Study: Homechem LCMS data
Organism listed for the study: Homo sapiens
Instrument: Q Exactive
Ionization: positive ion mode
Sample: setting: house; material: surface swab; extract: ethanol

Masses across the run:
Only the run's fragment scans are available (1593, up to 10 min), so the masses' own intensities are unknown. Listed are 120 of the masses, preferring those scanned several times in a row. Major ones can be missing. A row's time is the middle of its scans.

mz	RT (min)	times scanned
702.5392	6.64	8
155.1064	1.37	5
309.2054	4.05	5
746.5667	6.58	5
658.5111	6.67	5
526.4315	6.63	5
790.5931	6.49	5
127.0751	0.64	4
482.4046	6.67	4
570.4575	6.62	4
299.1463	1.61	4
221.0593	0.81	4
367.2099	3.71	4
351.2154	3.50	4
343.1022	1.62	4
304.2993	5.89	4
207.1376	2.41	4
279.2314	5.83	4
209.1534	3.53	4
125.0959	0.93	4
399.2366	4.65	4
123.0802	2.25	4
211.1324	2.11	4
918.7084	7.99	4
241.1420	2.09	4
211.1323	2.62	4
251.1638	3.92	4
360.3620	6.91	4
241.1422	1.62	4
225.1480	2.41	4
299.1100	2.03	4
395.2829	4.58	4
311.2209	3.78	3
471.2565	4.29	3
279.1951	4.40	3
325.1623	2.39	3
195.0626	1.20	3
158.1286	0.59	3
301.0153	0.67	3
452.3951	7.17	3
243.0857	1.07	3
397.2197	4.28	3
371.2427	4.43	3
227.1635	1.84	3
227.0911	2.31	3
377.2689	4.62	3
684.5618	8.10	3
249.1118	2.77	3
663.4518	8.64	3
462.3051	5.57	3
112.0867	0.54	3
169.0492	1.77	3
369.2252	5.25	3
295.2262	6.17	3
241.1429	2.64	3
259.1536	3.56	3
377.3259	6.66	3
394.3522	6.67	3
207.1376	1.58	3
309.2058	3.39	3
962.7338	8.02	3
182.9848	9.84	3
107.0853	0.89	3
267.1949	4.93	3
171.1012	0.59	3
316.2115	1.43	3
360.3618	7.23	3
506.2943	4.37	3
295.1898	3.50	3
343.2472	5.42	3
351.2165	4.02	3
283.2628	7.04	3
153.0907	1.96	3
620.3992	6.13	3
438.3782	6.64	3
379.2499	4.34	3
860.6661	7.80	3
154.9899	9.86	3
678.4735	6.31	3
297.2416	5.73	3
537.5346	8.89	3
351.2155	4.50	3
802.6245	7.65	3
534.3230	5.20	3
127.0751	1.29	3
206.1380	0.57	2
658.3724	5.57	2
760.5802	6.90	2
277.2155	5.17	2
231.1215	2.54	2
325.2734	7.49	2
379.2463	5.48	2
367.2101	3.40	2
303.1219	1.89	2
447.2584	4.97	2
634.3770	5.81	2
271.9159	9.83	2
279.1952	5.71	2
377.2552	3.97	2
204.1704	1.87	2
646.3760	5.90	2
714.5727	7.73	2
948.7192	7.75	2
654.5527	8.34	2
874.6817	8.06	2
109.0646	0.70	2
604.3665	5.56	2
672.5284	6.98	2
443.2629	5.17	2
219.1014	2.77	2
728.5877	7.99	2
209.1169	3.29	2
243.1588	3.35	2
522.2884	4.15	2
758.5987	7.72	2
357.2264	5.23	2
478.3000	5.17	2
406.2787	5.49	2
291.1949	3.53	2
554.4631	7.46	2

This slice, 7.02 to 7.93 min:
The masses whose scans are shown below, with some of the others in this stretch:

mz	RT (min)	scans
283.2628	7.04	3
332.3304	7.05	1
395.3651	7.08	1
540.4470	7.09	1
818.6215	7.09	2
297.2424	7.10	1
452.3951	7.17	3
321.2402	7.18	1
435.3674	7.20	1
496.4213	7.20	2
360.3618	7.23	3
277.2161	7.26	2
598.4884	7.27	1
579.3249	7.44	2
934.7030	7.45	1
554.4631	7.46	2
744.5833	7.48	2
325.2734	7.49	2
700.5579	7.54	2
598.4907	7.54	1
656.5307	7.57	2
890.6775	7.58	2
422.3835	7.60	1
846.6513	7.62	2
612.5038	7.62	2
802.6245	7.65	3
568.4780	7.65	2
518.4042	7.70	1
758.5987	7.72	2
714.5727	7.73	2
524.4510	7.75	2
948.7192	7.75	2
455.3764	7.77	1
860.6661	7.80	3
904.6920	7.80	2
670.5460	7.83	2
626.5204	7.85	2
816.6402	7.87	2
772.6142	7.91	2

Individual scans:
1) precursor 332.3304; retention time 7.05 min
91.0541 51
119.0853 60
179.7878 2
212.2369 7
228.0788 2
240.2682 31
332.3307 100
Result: Ion formula probably C23H42N+. (p = 0.79).
Ranked candidates for C23H42N [M]+:
- dodecyl-[(4-ethylphenyl)methyl]-dimethylazanium, CCCCCCCCCCCC[N+](C)(C)Cc1ccc(CC)cc1, p=27%
- Benzyl-dimethyl-tetradecylammonium, CCCCCCCCCCCCCC[N+](C)(C)Cc1ccccc1, p=8%
- dodecyl-dimethyl-(1-phenylpropan-2-yl)azanium, CCCCCCCCCCCC[N+](C)(C)C(C)Cc1ccccc1, p=6%
- other, p=59%
Assigned peaks:
- 91.0541 C7H7+
- 119.0853 C9H11+
- 212.2369 C14H30N+
- 240.2682 C16H34N+
- 332.3307 precursor

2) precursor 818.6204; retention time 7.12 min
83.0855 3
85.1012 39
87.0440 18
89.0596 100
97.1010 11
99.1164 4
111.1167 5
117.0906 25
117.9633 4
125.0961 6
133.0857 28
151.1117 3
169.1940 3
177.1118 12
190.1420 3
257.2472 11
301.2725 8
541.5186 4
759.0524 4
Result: Likely formula C41H84O14 ([M+NH4]+, ion C41H88NO14+). (p = 0.82).
Ranked candidates for C41H84O14 [M+NH4]+:
- CCCCCCCCCCCCCCCOCCOCCOCCOCCOCCOCCOCCOCCOCCOCCOCCOCCOCCO, p=50%
- other, p=50%
Assigned peaks:
- 85.1012 C6H13+
- 87.0440 C4H7O2+
- 89.0596 C4H9O2+
- 97.1010 C7H13+
- 111.1167 C8H15+
- 117.0906 C6H13O2+
- 133.0857 C6H13O3+
- 177.1118 C8H17O4+
- 257.2472 C16H33O2+
- 301.2725 C18H37O3+

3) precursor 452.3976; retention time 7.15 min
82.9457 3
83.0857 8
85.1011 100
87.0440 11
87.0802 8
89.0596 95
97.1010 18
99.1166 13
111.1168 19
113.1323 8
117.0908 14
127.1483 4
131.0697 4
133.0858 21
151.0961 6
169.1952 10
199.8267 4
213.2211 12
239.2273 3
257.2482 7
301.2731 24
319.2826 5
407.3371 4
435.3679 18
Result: Small ions: 169.1952 C12H25+, 133.0858 C6H13O3+, 117.0908 C6H13O2+, 113.1323 C8H17+, 111.1168 C8H15+, 99.1166 C7H15+, 97.1010 C7H13+, 89.0596 C4H9O2+, 87.0440 C4H7O2+, 85.1011 C6H13+, 83.0857 C6H11+.

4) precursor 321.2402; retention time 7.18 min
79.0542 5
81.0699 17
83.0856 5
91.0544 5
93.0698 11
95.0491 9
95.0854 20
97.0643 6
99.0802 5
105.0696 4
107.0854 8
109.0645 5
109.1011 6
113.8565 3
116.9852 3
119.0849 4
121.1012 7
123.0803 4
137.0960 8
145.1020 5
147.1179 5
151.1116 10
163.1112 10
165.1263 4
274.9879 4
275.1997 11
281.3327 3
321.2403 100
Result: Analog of FA 18:3 methyl ester; mass difference +27.9949, +CO. Likely C20H32O3, observed as [M+H]+. Treat the relationship as a lead only.
Assigned peaks:
- 79.0542 C6H7+
- 81.0699 C6H9+
- 83.0856 C6H11+
- 91.0544 C7H7+
- 93.0698 C7H9+
- 95.0491 C6H7O+
- 95.0854 C7H11+
- 97.0643 C6H9O+
- 99.0802 C6H11O+
- 105.0696 C8H9+
- 107.0854 C8H11+
- 109.0645 C7H9O+
- 109.1011 C8H13+
- 119.0849 C9H11+
- 121.1012 C9H13+
- 137.0960 C9H13O+
- 151.1116 C10H15O+
- 163.1112 C11H15O+
- 165.1263 C11H17O+
- 321.2403 precursor

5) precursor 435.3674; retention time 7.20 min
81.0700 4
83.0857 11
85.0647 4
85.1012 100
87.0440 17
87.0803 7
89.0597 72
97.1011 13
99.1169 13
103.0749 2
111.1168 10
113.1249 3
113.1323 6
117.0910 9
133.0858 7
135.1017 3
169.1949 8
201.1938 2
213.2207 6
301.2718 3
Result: [M+H]+ of C24H50O6; a weak lead is CCCCCCCCCCCCCCOCCOCCOCCOCCOCCO or something close to it. (p = 0.51). Class: Organooxygen compounds.
Assigned peaks:
- 83.0857 C6H11+
- 85.0647 C5H9O+
- 85.1012 C6H13+
- 87.0440 C4H7O2+
- 87.0803 C5H11O+
- 97.1011 C7H13+
- 99.1169 C7H15+
- 111.1168 C8H15+
- 113.1323 C8H17+
- 117.0910 C6H13O2+
- 169.1949 C12H25+
- 213.2207 C14H29O+

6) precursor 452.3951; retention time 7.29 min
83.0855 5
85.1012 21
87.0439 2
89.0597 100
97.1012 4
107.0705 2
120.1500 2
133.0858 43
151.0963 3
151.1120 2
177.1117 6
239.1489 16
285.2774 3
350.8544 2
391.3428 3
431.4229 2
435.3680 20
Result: Appears at about the same time as scan 5, and the two masses fit one molecule, C24H50O6, as [M+H]+ there and [M+NH4]+ here. [M+NH4]+ of C24H50O6; a weak lead is CCCCCCCCCCCCCCOCCOCCOCCOCCOCCO or something close to it. (p = 0.54). Class: Organooxygen compounds.
Assigned peaks:
- 83.0855 C6H11+
- 85.1012 C6H13+
- 97.1012 C7H13+
- 239.1489 C10H23O6+
- 435.3680 C24H51O6+

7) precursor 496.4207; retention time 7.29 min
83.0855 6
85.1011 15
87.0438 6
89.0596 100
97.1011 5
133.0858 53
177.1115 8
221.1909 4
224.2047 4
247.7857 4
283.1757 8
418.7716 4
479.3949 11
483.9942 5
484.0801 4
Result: Likely formula C26H54O7 ([M+NH4]+, ion C26H58NO7+). This scan alone may not settle the call. (p = 0.85).
Ranked candidates for C26H54O7 [M+NH4]+:
- 3,6,9,12,15,18-Hexaoxadotriacontan-1-ol, CCCCCCCCCCCCCCOCCOCCOCCOCCOCCOCCO, p=28%
- CCCCCCCCCCCCC(C)OCCOCCOCCOCCOCCOCCO (in silico), p=5%
- other, p=67%
Assigned peaks:
- 83.0855 C6H11+
- 85.1011 C6H13+
- 87.0438 C4H7O2+
- 97.1011 C7H13+
- 283.1757 C12H27O7+
- 479.3949 C26H55O7+

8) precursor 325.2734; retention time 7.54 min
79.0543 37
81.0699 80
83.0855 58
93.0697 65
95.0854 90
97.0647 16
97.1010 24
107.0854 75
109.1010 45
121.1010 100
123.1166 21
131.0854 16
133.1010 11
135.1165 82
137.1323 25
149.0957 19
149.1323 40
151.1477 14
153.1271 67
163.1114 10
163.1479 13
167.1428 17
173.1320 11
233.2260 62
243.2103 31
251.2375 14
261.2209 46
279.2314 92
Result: Likely formula C20H36O3 ([M+H]+, ion C20H37O3+). (p = 0.99). Class: Fatty Acyls.
Assigned peaks:
- 79.0543 C6H7+
- 81.0699 C6H9+
- 83.0855 C6H11+
- 93.0697 C7H9+
- 95.0854 C7H11+
- 97.0647 C6H9O+
- 97.1010 C7H13+
- 107.0854 C8H11+
- 109.1010 C8H13+
- 121.1010 C9H13+
- 123.1166 C9H15+
- 131.0854 C10H11+
- 133.1010 C10H13+
- 135.1165 C10H15+
- 137.1323 C10H17+
- 149.0957 C10H13O+
- 149.1323 C11H17+
- 151.1477 C11H19+
- 153.1271 C10H17O+
- 163.1114 C11H15O+
- 163.1479 C12H19+
- 167.1428 C11H19O+
- 173.1320 C13H17+
- 233.2260 C17H29+
- 243.2103 C18H27+
- 251.2375 C17H31O+
- 261.2209 C18H29O+
- 279.2314 C18H31O2+

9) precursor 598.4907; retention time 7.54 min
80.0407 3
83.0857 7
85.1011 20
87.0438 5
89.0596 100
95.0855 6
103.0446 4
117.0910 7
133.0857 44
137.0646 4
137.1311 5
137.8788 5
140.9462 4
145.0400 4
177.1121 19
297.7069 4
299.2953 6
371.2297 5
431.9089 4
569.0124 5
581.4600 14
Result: [M+NH4]+ of C31H64O9; a weak lead is CCCCCCCCCCCCCCCOCCOCCOCCOCCOCCOCCOCCOCCO or something close to it. (p = 0.66). Class: Organooxygen compounds.
Assigned peaks:
- 83.0857 C6H11+
- 85.1011 C6H13+
- 87.0438 C4H7O2+
- 95.0855 C7H11+
- 117.0910 C6H13O2+
- 299.2953 C19H39O2+
- 581.4600 C31H65O9+

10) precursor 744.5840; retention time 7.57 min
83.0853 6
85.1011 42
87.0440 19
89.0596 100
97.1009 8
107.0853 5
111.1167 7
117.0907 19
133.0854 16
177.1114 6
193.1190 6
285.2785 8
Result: [M+NH4]+ of C38H78O12; a weak lead is CCCCCCCCCCCCCCCCOCCOCCOCCOCCOCCOCCOCCOCCOCCOCCOCCO or something close to it. (p = 0.52). Class: Organooxygen compounds.
Assigned peaks:
- 83.0853 C6H11+
- 85.1011 C6H13+
- 87.0440 C4H7O2+
- 89.0596 C4H9O2+
- 97.1009 C7H13+
- 107.0853 C8H11+
- 111.1167 C8H15+
- 117.0907 C6H13O2+
- 133.0854 C6H13O3+
- 177.1114 C8H17O4+
- 285.2785 C18H37O2+

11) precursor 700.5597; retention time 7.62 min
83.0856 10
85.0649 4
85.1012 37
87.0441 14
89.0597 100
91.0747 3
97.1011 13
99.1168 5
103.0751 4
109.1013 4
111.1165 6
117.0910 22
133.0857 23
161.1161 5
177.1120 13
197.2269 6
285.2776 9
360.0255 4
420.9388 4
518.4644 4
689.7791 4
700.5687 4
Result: Ion formula probably C36H78NO11+. This scan alone may not settle the call. (p = 0.72).
Ranked candidates for C36H74O11 [M+NH4]+:
- CCCCCCCCCCCCCCCCOCCOCCOCCOCCOCCOCCOCCOCCOCCOCCO, p=32%
- other, p=68%
Assigned peaks:
- 83.0856 C6H11+
- 85.0649 C5H9O+
- 85.1012 C6H13+
- 87.0441 C4H7O2+
- 89.0597 C4H9O2+
- 97.1011 C7H13+
- 99.1168 C7H15+
- 103.0751 C5H11O2+
- 109.1013 C8H13+
- 111.1165 C8H15+
- 117.0910 C6H13O2+
- 133.0857 C6H13O3+
- 161.1161 C8H17O3+
- 177.1120 C8H17O4+
- 197.2269 C14H29+
- 285.2776 C18H37O2+

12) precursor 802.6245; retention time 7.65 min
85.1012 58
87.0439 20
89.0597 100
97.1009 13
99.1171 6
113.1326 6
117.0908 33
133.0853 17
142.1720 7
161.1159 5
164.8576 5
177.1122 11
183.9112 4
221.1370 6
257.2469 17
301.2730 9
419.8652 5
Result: [M+NH4]+ of C41H84O13; a weak lead is CCCCCCCCCCCCCCCCCOCCOCCOCCOCCOCCOCCOCCOCCOCCOCCOCCOCCO or something close to it. (p = 0.52). Class: Organooxygen compounds.
Assigned peaks:
- 85.1012 C6H13+
- 87.0439 C4H7O2+
- 89.0597 C4H9O2+
- 97.1009 C7H13+
- 99.1171 C7H15+
- 113.1326 C8H17+
- 117.0908 C6H13O2+
- 133.0853 C6H13O3+
- 177.1122 C8H17O4+
- 221.1370 C10H21O5+
- 257.2469 C16H33O2+
- 301.2730 C18H37O3+

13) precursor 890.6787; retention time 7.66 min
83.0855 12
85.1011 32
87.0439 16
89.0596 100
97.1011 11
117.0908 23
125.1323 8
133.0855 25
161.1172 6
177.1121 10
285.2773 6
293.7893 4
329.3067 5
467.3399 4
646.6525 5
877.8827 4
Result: Ion formula probably C45H96NO15+. This scan alone may not settle the call. (p = 0.65).
Assigned peaks:
- 83.0855 C6H11+
- 85.1011 C6H13+
- 87.0439 C4H7O2+
- 89.0596 C4H9O2+
- 97.1011 C7H13+
- 117.0908 C6H13O2+
- 125.1323 C9H17+
- 133.0855 C6H13O3+
- 161.1172 C8H17O3+
- 177.1121 C8H17O4+
- 285.2773 C18H37O2+

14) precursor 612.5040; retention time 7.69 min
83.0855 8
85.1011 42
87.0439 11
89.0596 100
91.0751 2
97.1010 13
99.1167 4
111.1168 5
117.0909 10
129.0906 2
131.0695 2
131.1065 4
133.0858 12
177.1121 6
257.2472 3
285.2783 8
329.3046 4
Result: [M+NH4]+ of C32H66O9; a weak lead is CCCCCCCCCCCCCCCCOCCOCCOCCOCCOCCOCCOCCOCCO or something close to it. (p = 0.52).
Assigned peaks:
- 83.0855 C6H11+
- 85.1011 C6H13+
- 87.0439 C4H7O2+
- 97.1010 C7H13+
- 111.1168 C8H15+
- 117.0909 C6H13O2+
- 285.2783 C18H37O2+

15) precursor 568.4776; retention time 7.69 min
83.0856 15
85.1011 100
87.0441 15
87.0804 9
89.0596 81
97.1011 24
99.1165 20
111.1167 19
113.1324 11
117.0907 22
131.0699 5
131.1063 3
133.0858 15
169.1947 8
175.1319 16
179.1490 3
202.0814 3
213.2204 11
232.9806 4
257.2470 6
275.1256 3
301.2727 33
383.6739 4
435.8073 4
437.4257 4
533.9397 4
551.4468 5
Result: [M+NH4]+ of C30H62O8; a weak lead is CCCCCCCCCCCCOCC(C)OCC(C)OCC(C)OCC(C)OCCOCCOCCO or something close to it. (p = 0.52). Class: Organooxygen compounds.
Assigned peaks:
- 83.0856 C6H11+
- 85.1011 C6H13+
- 87.0441 C4H7O2+
- 87.0804 C5H11O+
- 97.1011 C7H13+
- 99.1165 C7H15+
- 111.1167 C8H15+
- 113.1324 C8H17+
- 117.0907 C6H13O2+
- 131.0699 C6H11O3+
- 169.1947 C12H25+
- 175.1319 C9H19O3+
- 213.2204 C14H29O+
- 257.2470 C16H33O2+
- 301.2727 C18H37O3+

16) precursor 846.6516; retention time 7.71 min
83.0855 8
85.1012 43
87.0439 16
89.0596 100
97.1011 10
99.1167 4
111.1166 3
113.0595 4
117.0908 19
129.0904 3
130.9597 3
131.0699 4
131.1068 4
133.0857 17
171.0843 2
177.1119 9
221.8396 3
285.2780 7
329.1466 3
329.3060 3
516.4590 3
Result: Likely formula C43H88O14 ([M+NH4]+, ion C43H92NO14+). (p = 0.89). Class: Organooxygen compounds.
Assigned peaks:
- 83.0855 C6H11+
- 85.1012 C6H13+
- 87.0439 C4H7O2+
- 89.0596 C4H9O2+
- 97.1011 C7H13+
- 117.0908 C6H13O2+
- 133.0857 C6H13O3+
- 177.1119 C8H17O4+
- 285.2780 C18H37O2+

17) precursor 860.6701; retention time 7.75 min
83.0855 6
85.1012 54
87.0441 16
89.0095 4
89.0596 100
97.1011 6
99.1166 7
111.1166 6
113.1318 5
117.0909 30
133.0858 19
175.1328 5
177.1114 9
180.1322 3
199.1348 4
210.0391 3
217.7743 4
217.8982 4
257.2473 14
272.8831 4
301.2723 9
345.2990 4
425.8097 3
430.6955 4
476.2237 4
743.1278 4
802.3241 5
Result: [M+NH4]+ of C44H90O14; a weak lead is CCCCCCCCCCCCCCCCCCOCCOCCOCCOCCOCCOCCOCCOCCOCCOCCOCCOCCOCCO or something close to it. (p = 0.52). Class: Organooxygen compounds.
Assigned peaks:
- 83.0855 C6H11+
- 85.1012 C6H13+
- 87.0441 C4H7O2+
- 89.0596 C4H9O2+
- 97.1011 C7H13+
- 99.1166 C7H15+
- 111.1166 C8H15+
- 113.1318 C8H17+
- 117.0909 C6H13O2+
- 133.0858 C6H13O3+
- 175.1328 C9H19O3+
- 177.1114 C8H17O4+
- 257.2473 C16H33O2+
- 301.2723 C18H37O3+

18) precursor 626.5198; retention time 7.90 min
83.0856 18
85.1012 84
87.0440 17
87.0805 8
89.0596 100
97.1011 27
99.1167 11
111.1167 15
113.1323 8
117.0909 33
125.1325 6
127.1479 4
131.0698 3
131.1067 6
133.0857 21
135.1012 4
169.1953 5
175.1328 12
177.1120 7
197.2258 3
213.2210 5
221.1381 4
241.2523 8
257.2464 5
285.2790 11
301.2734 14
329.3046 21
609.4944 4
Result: Likely formula C33H68O9 ([M+NH4]+, ion C33H72NO9+). (p = 0.99). Class: Organooxygen compounds.
Assigned peaks:
- 83.0856 C6H11+
- 85.1012 C6H13+
- 87.0440 C4H7O2+
- 87.0805 C5H11O+
- 97.1011 C7H13+
- 99.1167 C7H15+
- 111.1167 C8H15+
- 113.1323 C8H17+
- 117.0909 C6H13O2+
- 125.1325 C9H17+
- 127.1479 C9H19+
- 131.1067 C7H15O2+
- 169.1953 C12H25+
- 175.1328 C9H19O3+
- 213.2210 C14H29O+
- 241.2523 C16H33O+
- 257.2464 C16H33O2+
- 285.2790 C18H37O2+
- 301.2734 C18H37O3+
- 329.3046 C20H41O3+

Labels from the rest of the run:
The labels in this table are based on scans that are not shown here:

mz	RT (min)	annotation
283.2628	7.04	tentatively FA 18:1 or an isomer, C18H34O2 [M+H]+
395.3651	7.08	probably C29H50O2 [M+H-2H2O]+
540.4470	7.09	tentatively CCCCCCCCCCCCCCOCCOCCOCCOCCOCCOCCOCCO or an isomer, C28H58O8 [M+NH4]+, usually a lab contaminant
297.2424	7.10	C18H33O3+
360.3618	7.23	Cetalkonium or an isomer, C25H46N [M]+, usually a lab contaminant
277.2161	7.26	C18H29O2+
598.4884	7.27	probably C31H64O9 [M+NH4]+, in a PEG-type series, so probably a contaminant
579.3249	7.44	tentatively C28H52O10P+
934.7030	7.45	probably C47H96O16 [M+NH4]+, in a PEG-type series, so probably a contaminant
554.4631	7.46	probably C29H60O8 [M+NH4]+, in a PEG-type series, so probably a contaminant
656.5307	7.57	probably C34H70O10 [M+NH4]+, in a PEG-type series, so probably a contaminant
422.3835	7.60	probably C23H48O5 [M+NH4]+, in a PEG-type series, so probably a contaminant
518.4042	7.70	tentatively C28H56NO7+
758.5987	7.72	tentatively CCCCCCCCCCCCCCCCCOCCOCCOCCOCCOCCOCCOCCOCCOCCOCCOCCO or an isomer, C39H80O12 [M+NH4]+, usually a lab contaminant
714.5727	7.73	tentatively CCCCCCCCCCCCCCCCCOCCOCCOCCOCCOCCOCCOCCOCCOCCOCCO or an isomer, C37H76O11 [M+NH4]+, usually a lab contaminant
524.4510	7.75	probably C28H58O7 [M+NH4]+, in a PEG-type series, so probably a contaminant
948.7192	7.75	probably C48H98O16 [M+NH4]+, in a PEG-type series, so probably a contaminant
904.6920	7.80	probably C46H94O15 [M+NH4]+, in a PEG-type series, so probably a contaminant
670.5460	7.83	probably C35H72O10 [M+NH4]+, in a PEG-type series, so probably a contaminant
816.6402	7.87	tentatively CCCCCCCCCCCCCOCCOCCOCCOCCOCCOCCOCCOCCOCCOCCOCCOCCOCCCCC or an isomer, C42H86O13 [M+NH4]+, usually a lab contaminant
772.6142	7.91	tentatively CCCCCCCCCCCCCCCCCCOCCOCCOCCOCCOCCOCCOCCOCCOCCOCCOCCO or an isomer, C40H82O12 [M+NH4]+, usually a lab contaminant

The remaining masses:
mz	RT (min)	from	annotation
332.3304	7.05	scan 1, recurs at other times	tentatively C23H42N+ (perhaps background, or a peak's tail)
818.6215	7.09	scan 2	probably C41H84O14 [M+NH4]+, in a PEG-type series, so probably a contaminant
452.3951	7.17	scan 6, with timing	probably [M+NH4]+ of the molecule that gives 435.3674 (tentatively CCCCCCCCCCCCCCOCCOCCOCCOCCOCCO or an isomer), usually a lab contaminant
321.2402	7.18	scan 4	probably C20H32O3 [M+H]+
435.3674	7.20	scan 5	tentatively CCCCCCCCCCCCCCOCCOCCOCCOCCOCCO or an isomer, C24H50O6 [M+H]+, usually a lab contaminant
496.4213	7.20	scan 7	probably C26H54O7 [M+NH4]+, in a PEG-type series, so probably a contaminant
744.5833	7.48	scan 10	tentatively CCCCCCCCCCCCCCCCOCCOCCOCCOCCOCCOCCOCCOCCOCCOCCOCCO or an isomer, C38H78O12 [M+NH4]+, usually a lab contaminant
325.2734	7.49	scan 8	probably C20H36O3 [M+H]+
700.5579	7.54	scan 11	tentatively C36H78NO11+, in a PEG-type series, so probably a contaminant
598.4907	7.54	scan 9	tentatively CCCCCCCCCCCCCCCOCCOCCOCCOCCOCCOCCOCCOCCO or an isomer, C31H64O9 [M+NH4]+, usually a lab contaminant
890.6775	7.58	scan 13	tentatively C45H96NO15+, in a PEG-type series, so probably a contaminant
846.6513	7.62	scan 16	probably C43H88O14 [M+NH4]+, in a PEG-type series, so probably a contaminant
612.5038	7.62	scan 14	tentatively CCCCCCCCCCCCCCCCOCCOCCOCCOCCOCCOCCOCCOCCO or an isomer, C32H66O9 [M+NH4]+, usually a lab contaminant
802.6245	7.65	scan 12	tentatively CCCCCCCCCCCCCCCCCOCCOCCOCCOCCOCCOCCOCCOCCOCCOCCOCCOCCO or an isomer, C41H84O13 [M+NH4]+, usually a lab contaminant
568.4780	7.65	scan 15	tentatively CCCCCCCCCCCCOCC(C)OCC(C)OCC(C)OCC(C)OCCOCCOCCO or an isomer, C30H62O8 [M+NH4]+, usually a lab contaminant
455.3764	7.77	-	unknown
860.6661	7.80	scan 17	tentatively CCCCCCCCCCCCCCCCCCOCCOCCOCCOCCOCCOCCOCCOCCOCCOCCOCCOCCOCCO or an isomer, C44H90O14 [M+NH4]+, usually a lab contaminant
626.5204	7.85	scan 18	probably C33H68O9 [M+NH4]+, in a PEG-type series, so probably a contaminant

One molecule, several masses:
- At 7.20 min, 2 masses probably come from one molecule, tentatively CCCCCCCCCCCCCCOCCOCCOCCOCCOCCO or an isomer (C24H50O6), usually a lab contaminant: 435.3674 [M+H]+ and 452.3951 [M+NH4]+.